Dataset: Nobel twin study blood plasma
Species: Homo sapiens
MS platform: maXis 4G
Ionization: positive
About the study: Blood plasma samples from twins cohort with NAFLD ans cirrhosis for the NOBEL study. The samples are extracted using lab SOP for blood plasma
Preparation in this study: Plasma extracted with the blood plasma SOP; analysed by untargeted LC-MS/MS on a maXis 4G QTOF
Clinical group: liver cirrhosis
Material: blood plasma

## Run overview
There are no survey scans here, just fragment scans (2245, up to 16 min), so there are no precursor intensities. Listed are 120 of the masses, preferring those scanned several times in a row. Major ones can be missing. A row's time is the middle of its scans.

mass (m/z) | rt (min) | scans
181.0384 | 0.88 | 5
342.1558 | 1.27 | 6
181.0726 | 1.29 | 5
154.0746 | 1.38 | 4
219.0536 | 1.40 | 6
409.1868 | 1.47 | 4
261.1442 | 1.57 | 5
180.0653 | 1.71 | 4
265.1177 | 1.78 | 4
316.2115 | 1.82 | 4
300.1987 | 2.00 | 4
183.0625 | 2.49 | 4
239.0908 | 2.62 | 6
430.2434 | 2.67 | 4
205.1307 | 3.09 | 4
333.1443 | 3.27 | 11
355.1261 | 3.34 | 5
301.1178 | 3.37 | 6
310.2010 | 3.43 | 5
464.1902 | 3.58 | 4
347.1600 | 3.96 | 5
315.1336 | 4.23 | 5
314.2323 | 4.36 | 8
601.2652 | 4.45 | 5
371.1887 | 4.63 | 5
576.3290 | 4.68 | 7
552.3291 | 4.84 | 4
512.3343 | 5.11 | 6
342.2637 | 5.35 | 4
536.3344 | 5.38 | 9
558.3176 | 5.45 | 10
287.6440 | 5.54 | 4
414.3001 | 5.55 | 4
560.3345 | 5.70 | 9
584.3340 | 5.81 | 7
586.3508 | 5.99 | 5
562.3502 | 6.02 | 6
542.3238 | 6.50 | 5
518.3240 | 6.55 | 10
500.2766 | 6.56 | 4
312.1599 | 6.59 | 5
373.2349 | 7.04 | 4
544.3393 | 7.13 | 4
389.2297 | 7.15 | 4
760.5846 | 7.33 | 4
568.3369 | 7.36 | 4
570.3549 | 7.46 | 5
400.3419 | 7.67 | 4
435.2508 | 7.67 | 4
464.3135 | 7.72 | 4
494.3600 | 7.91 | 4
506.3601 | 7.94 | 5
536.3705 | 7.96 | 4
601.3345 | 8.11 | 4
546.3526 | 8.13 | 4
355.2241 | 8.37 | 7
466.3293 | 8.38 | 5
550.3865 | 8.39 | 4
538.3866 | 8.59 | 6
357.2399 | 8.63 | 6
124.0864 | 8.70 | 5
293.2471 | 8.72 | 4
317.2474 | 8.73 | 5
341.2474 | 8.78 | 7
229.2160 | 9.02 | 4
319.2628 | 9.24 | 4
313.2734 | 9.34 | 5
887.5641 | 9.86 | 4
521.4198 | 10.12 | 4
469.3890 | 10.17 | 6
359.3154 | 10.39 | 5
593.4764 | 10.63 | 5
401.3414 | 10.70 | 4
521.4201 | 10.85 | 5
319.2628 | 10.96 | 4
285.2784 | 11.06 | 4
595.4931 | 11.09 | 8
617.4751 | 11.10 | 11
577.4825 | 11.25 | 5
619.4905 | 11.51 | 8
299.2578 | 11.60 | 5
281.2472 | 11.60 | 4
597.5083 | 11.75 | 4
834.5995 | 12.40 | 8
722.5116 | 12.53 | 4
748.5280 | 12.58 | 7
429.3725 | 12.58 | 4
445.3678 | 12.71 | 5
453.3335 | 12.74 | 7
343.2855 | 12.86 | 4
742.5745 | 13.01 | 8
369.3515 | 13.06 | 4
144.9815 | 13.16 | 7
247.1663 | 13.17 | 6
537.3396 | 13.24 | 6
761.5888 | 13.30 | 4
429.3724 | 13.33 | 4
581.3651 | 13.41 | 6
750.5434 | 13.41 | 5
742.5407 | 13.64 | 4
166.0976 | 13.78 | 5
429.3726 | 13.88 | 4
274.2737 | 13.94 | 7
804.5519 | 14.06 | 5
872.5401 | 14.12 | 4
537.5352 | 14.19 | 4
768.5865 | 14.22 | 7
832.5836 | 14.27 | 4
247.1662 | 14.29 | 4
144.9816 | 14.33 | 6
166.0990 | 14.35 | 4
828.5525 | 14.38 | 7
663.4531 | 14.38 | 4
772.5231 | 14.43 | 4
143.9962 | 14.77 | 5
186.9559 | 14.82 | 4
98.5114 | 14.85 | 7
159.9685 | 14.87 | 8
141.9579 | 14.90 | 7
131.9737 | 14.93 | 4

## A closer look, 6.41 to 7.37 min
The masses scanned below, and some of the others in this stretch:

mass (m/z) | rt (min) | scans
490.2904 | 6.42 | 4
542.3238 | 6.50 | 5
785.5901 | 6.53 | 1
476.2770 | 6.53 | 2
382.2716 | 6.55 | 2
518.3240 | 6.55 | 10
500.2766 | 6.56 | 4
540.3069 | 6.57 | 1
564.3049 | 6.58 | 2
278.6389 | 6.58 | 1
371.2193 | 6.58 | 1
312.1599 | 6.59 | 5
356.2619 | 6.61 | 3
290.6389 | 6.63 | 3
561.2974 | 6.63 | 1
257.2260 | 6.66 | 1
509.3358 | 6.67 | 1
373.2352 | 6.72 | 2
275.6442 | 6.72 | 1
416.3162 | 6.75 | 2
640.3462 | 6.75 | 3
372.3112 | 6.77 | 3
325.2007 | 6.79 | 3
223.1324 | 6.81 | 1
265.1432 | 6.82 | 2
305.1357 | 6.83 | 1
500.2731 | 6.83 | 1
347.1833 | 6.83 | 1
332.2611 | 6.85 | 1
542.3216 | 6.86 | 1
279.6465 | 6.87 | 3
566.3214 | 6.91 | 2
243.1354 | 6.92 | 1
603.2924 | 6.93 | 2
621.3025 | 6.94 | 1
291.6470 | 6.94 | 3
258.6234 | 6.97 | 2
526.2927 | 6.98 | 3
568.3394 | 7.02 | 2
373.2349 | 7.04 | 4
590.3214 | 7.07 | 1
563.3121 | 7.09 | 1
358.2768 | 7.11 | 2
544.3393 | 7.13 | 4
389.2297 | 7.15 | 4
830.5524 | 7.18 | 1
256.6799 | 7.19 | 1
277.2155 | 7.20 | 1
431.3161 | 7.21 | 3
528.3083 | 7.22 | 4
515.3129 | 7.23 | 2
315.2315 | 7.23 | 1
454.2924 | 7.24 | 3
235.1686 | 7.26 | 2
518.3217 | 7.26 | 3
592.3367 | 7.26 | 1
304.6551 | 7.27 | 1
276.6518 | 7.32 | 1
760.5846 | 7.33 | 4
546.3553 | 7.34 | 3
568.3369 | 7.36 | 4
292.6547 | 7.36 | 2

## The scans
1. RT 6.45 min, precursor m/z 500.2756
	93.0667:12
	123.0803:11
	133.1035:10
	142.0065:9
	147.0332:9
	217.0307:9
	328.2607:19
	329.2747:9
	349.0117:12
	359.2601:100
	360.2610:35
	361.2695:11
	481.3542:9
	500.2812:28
Tentative composition C25H43NO7P+. A better scan would help confirm this.

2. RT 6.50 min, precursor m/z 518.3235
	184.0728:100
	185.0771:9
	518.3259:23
C26H49NO7P+; most likely C26H48NO7P as [M+H]+. No structure assigned. Likely class: Glycerophospholipids. A better scan would help confirm this.
Assigned peaks: 518.3259 C26H49NO7P+ precursor | 184.0728 C5H15NO4P+

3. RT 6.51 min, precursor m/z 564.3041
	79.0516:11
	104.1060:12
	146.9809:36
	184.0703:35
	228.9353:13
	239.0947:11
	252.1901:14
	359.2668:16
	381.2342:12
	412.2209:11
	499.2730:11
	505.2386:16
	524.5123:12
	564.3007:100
Tentative composition C28H48NNaO7P+. A better scan would help confirm this.

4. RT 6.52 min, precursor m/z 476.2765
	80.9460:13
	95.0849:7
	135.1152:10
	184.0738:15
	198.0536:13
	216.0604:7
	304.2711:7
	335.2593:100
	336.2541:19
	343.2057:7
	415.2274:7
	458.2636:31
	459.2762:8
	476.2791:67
Mass differences fit H2O to 458.2636. Fragments with one fitting formula: 95.0849 C7H11+. No formula scored well. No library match.

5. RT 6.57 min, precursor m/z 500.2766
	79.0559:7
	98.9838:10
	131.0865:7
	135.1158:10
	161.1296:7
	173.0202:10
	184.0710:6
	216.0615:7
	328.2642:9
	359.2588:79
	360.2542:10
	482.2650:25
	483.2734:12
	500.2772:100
The ion is C25H43NO7P+.

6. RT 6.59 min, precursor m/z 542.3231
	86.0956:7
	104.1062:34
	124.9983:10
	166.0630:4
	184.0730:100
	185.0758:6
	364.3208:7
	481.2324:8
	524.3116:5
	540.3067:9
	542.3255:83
Level 3: LPC 20:5 | C28H48NO7P | [M+H]+.
Assigned peaks: 542.3255 C28H49NO7P+ precursor | 524.3116 C28H47NO6P+ | 364.3208 C23H42NO2+ | 184.0730 C5H15NO4P+ | 166.0630 C5H13NO3P+ | 104.1062 C5H14NO+ | 86.0956 C5H12N+

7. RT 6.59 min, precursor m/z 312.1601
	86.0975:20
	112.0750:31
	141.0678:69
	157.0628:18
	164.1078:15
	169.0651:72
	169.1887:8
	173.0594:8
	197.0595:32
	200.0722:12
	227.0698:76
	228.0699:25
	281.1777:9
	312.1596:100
Likely Piperettine, O=C(C=CC=CC=Cc1ccc2c(c1)OCO2)N1CCCCC1 (C19H21NO3, [M+H]+).

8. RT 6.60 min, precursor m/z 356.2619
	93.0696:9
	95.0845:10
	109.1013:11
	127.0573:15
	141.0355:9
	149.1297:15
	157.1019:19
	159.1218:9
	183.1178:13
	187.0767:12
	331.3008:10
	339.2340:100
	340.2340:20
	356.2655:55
Mass differences fit NH3 to 339.2340. Fragments with one fitting formula: 109.1013 C8H13+, 95.0845 C7H11+, 93.0696 C7H9+. Ranked ion formulas (unconfirmed): C20H38NO2S+, score 0.30. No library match.

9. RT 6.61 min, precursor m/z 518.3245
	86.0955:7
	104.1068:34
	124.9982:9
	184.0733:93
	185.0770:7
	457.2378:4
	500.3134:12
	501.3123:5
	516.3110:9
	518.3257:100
Mass differences fit H2O to 500.3134. Fragments with one fitting formula: 104.1068 C5H14NO+, 86.0955 C5H12N+. Often a marker: 104.1068 (choline); isomers are possible. No formula scored well. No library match.

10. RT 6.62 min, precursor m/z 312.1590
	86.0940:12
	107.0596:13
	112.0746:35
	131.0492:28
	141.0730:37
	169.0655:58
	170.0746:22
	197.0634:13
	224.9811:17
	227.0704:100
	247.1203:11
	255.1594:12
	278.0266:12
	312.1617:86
Fragments with one fitting formula: 107.0596 C6H7N2+. No formula scored well. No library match.

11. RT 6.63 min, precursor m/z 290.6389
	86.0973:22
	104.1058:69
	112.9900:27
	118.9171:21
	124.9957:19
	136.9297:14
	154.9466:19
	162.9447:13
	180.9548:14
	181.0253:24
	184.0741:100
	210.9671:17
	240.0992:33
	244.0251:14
No formula scored well. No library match.

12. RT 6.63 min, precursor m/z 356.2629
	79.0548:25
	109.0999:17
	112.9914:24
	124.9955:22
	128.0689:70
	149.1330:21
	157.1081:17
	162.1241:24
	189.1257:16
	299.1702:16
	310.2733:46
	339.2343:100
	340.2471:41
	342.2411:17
Tentative composition C20H38NO2S+. A better scan would help confirm this.

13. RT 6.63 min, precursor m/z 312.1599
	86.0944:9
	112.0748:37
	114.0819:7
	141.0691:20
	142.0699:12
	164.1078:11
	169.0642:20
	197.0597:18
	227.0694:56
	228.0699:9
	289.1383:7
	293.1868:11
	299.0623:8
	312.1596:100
Likely Piperettine, O=C(C=CC=CC=Cc1ccc2c(c1)OCO2)N1CCCCC1 (C19H21NO3, [M+H]+). Likely class: Benzodioxoles.
Assigned peaks: 312.1596 C19H22NO3+ precursor | 227.0694 C14H11O3+ | 197.0597 C13H9O2+ | 169.0642 C12H9O+ | 141.0691 C11H9+ | 112.0748 C6H10NO+
Ranked candidates for C19H21NO3 [M+H]+: Piperettine, O=C(C=CC=CC=Cc1ccc2c(c1)OCO2)N1CCCCC1 71% | not listed 29%

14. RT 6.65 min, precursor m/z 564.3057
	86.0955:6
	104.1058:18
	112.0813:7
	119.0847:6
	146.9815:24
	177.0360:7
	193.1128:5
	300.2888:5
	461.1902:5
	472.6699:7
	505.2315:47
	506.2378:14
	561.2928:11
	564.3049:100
Comes out with scan 6, and together they fit one molecule, C28H48NO7P, as [M+H]+ there and [M+Na]+ here. Probably LPC 20:5, C28H48NO7P, as [M+Na]+.
Assigned peaks: 564.3049 C28H48NNaO7P+ precursor | 505.2315 C25H39NaO7P+ | 300.2888 C18H38NO2+ | 146.9815 C2H5NaO4P+ | 119.0847 C9H11+ | 104.1058 C5H14NO+ | 86.0955 C5H12N+

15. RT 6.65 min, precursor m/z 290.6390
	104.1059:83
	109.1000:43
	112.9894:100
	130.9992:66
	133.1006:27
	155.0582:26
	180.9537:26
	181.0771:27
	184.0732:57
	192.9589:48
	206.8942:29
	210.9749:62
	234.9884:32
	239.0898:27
No formula scored well. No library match.

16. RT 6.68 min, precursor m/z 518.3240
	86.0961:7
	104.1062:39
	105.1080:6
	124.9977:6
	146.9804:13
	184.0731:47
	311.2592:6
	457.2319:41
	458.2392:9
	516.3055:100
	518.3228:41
C26H49NO7P+; most likely C26H48NO7P as [M+H]+. No structure assigned.

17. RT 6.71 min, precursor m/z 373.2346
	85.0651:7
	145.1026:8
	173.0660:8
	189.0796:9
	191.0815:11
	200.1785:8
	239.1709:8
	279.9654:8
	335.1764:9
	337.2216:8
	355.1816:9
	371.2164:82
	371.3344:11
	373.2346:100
Tentative composition C21H34NaO4+.

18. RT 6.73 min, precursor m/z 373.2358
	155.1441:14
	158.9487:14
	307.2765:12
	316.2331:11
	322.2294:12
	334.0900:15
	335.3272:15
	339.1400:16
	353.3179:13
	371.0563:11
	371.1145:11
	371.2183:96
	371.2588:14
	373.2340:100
Tentative composition C21H34NaO4+. A better scan would help confirm this.

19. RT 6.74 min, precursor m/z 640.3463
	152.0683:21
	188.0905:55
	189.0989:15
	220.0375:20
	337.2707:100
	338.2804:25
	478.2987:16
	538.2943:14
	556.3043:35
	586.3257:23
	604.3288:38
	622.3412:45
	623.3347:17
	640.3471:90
No formula scored well. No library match.

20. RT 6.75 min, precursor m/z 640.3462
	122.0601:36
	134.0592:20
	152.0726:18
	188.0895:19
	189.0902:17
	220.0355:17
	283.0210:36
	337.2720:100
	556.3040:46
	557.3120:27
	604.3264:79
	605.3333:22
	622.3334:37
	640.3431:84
Tentative composition C29H55NO12P+. A better scan would help confirm this.

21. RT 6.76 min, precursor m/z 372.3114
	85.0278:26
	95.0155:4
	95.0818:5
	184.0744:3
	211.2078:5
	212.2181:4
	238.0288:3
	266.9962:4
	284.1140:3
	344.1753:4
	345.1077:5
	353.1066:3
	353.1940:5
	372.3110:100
Tentative composition C21H42NO4+.

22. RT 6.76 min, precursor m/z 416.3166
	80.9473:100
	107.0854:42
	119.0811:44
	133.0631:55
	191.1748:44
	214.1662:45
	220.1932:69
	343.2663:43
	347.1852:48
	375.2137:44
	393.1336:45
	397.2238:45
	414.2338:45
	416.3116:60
Fragments with one fitting formula: 119.0811 C4H11N2O2+, 107.0854 C8H11+. No formula scored well. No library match.

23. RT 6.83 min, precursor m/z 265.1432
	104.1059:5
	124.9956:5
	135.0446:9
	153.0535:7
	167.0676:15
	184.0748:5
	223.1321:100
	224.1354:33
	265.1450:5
Tentative composition C15H21O4+. A better scan would help confirm this.
Assigned peaks: 265.1450 C15H21O4+ precursor | 223.1321 C13H19O3+ | 153.0535 C8H9O3+

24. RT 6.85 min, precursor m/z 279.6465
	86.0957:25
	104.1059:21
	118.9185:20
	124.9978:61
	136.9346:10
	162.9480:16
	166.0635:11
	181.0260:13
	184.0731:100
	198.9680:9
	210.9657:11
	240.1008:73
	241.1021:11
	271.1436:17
No formula scored well. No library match.

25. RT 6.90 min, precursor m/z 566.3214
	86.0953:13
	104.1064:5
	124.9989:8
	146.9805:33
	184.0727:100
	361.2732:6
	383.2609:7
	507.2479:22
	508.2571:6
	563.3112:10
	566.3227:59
Mass differences fit C3H9N to 507.2479. Fragments with one fitting formula: 104.1064 C5H14NO+, 86.0953 C5H12N+. No formula scored well. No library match.

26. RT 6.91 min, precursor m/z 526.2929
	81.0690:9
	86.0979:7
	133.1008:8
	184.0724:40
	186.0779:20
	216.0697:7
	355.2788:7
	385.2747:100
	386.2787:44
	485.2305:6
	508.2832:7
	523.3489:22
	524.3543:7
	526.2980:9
Tentative composition C27H45NO7P+.

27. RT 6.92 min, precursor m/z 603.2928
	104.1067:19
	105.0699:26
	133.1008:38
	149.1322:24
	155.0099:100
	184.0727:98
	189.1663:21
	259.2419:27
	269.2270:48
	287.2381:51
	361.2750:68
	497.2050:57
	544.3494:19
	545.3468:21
Fragments with one fitting formula: 149.1322 C11H17+, 133.1008 C10H13+, 105.0699 C8H9+, 104.1067 C5H14NO+. Often a marker: 104.1067 (choline); isomers are possible. No formula scored well. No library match.

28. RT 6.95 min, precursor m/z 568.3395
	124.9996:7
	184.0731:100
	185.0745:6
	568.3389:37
Probably LPC 22:6, C30H50NO7P, as [M+H]+.
Assigned peaks: 568.3389 C30H51NO7P+ precursor | 184.0731 C5H15NO4P+ | 124.9996 C2H6O4P+

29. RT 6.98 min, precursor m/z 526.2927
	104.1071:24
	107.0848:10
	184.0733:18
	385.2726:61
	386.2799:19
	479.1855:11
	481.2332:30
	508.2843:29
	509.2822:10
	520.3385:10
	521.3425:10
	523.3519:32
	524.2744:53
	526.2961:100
Mass differences fit C2H7N to 481.2332, C2H8NO4P to 385.2726. Fragments with one fitting formula: 107.0848 C8H11+, 104.1071 C5H14NO+. Often a marker: 104.1071 (choline); isomers are possible. No formula scored well. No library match.

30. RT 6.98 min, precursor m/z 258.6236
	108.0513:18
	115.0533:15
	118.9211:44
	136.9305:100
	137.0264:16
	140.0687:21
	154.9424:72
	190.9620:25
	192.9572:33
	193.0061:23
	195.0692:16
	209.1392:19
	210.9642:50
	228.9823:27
Likely inorganic or metal-containing ion.

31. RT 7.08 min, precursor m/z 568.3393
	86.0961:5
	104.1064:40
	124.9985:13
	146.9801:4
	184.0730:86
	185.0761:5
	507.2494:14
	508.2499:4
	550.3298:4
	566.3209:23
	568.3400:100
Probably LPC 22:6, C30H50NO7P, as [M+H]+.
Assigned peaks: 568.3400 C30H51NO7P+ precursor | 184.0730 C5H15NO4P+ | 124.9985 C2H6O4P+ | 104.1064 C5H14NO+ | 86.0961 C5H12N+

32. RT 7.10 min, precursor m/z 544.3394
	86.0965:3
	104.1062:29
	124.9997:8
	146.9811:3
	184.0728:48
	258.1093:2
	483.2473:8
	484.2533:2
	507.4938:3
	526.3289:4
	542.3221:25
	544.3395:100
Probably LPC 20:4, C28H50NO7P, as [M+H]+.
Assigned peaks: 544.3395 C28H51NO7P+ precursor | 526.3289 C28H49NO6P+ | 258.1093 C8H21NO6P+ | 184.0728 C5H15NO4P+ | 124.9997 C2H6O4P+ | 104.1062 C5H14NO+ | 86.0965 C5H12N+

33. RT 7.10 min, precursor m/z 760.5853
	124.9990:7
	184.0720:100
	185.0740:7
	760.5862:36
C42H83NO8P+; most likely C42H82NO8P as [M+H]+. No structure assigned. Likely class: Glycerophospholipids.
Assigned peaks: 760.5862 C42H83NO8P+ precursor | 184.0720 C5H15NO4P+ | 124.9990 C2H6O4P+

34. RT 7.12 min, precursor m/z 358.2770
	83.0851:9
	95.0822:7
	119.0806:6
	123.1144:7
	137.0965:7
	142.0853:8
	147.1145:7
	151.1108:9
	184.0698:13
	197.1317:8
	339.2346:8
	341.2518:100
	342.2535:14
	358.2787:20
The ion is C20H40NO2S+. A better scan would help confirm this.

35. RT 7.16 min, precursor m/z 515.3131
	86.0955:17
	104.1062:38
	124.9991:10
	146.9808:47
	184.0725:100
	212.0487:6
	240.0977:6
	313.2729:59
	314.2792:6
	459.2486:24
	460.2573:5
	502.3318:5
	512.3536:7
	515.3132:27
Mass differences fit C4H8 to 459.2486. Fragments with one fitting formula: 104.1062 C5H14NO+, 86.0955 C5H12N+. Often a marker: 104.1062 (choline); isomers are possible. No formula scored well. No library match.

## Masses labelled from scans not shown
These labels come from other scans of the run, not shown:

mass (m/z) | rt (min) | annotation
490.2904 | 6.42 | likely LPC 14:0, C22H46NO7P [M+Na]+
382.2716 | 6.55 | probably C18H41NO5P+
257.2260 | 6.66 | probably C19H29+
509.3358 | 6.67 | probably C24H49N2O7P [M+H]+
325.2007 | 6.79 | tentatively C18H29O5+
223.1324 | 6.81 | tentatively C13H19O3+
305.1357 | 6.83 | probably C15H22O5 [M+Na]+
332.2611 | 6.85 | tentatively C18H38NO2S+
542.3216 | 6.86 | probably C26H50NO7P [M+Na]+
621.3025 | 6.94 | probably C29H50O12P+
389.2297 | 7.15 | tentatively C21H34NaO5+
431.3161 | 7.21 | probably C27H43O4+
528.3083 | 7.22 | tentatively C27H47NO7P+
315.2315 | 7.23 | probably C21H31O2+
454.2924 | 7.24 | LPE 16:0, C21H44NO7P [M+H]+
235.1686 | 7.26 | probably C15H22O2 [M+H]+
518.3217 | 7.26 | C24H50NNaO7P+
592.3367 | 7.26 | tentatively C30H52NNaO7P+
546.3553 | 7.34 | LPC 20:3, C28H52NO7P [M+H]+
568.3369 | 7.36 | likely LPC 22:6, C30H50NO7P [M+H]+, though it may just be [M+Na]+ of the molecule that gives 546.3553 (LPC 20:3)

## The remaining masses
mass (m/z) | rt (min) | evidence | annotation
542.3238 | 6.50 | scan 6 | LPC 20:5, C28H48NO7P [M+H]+
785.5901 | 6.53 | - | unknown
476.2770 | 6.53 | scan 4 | unknown
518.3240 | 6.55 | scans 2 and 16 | probably C26H48NO7P [M+H]+
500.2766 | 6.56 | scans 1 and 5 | tentatively C25H43NO7P+
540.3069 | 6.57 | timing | probably [M+Na]+ of the molecule that gives 518.3240 (C26H48NO7P)
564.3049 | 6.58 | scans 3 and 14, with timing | probably [M+Na]+ of the molecule that gives 542.3238 (LPC 20:5)
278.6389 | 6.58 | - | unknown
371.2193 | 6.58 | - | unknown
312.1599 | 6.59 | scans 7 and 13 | likely Piperettine, C19H21NO3 [M+H]+
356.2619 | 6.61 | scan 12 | tentatively C20H38NO2S+
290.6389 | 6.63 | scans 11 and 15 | unknown
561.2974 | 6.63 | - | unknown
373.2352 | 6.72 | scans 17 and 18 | tentatively C21H34NaO4+
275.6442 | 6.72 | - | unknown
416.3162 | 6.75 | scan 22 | unknown
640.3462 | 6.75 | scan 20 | tentatively C29H55NO12P+
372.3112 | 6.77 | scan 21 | tentatively C21H42NO4+
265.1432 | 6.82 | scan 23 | tentatively C15H21O4+
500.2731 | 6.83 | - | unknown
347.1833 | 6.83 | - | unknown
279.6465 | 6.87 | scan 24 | unknown
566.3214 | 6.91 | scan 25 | unknown
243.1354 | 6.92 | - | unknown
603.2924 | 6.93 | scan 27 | unknown
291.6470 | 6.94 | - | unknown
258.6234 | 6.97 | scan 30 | probably an inorganic or metal-containing ion
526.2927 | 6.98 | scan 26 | tentatively C27H45NO7P+
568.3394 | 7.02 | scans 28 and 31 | likely LPC 22:6, C30H50NO7P [M+H]+
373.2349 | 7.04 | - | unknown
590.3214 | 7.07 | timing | probably [M+Na]+ of the molecule that gives 568.3394 (likely LPC 22:6)
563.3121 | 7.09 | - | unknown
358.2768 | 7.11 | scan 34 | probably C20H40NO2S+
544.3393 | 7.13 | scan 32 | likely LPC 20:4, C28H50NO7P [M+H]+
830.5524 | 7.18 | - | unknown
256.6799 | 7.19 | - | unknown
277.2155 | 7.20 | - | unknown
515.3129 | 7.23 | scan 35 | unknown
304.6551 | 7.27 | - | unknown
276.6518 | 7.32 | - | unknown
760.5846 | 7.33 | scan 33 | probably C42H82NO8P [M+H]+
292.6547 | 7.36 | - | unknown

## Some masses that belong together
- At 6.50 min, 2 masses probably come from one molecule, LPC 20:5 (C28H48NO7P): 542.3238 [M+H]+ and 564.3049 [M+Na]+.
- At 6.55 min, 2 masses probably come from one molecule, C26H48NO7P: 518.3240 [M+H]+ and 540.3069 [M+Na]+.
- At 7.02 min, 2 masses probably come from one molecule, likely LPC 22:6 (C30H50NO7P): 568.3394 [M+H]+ and 590.3214 [M+Na]+.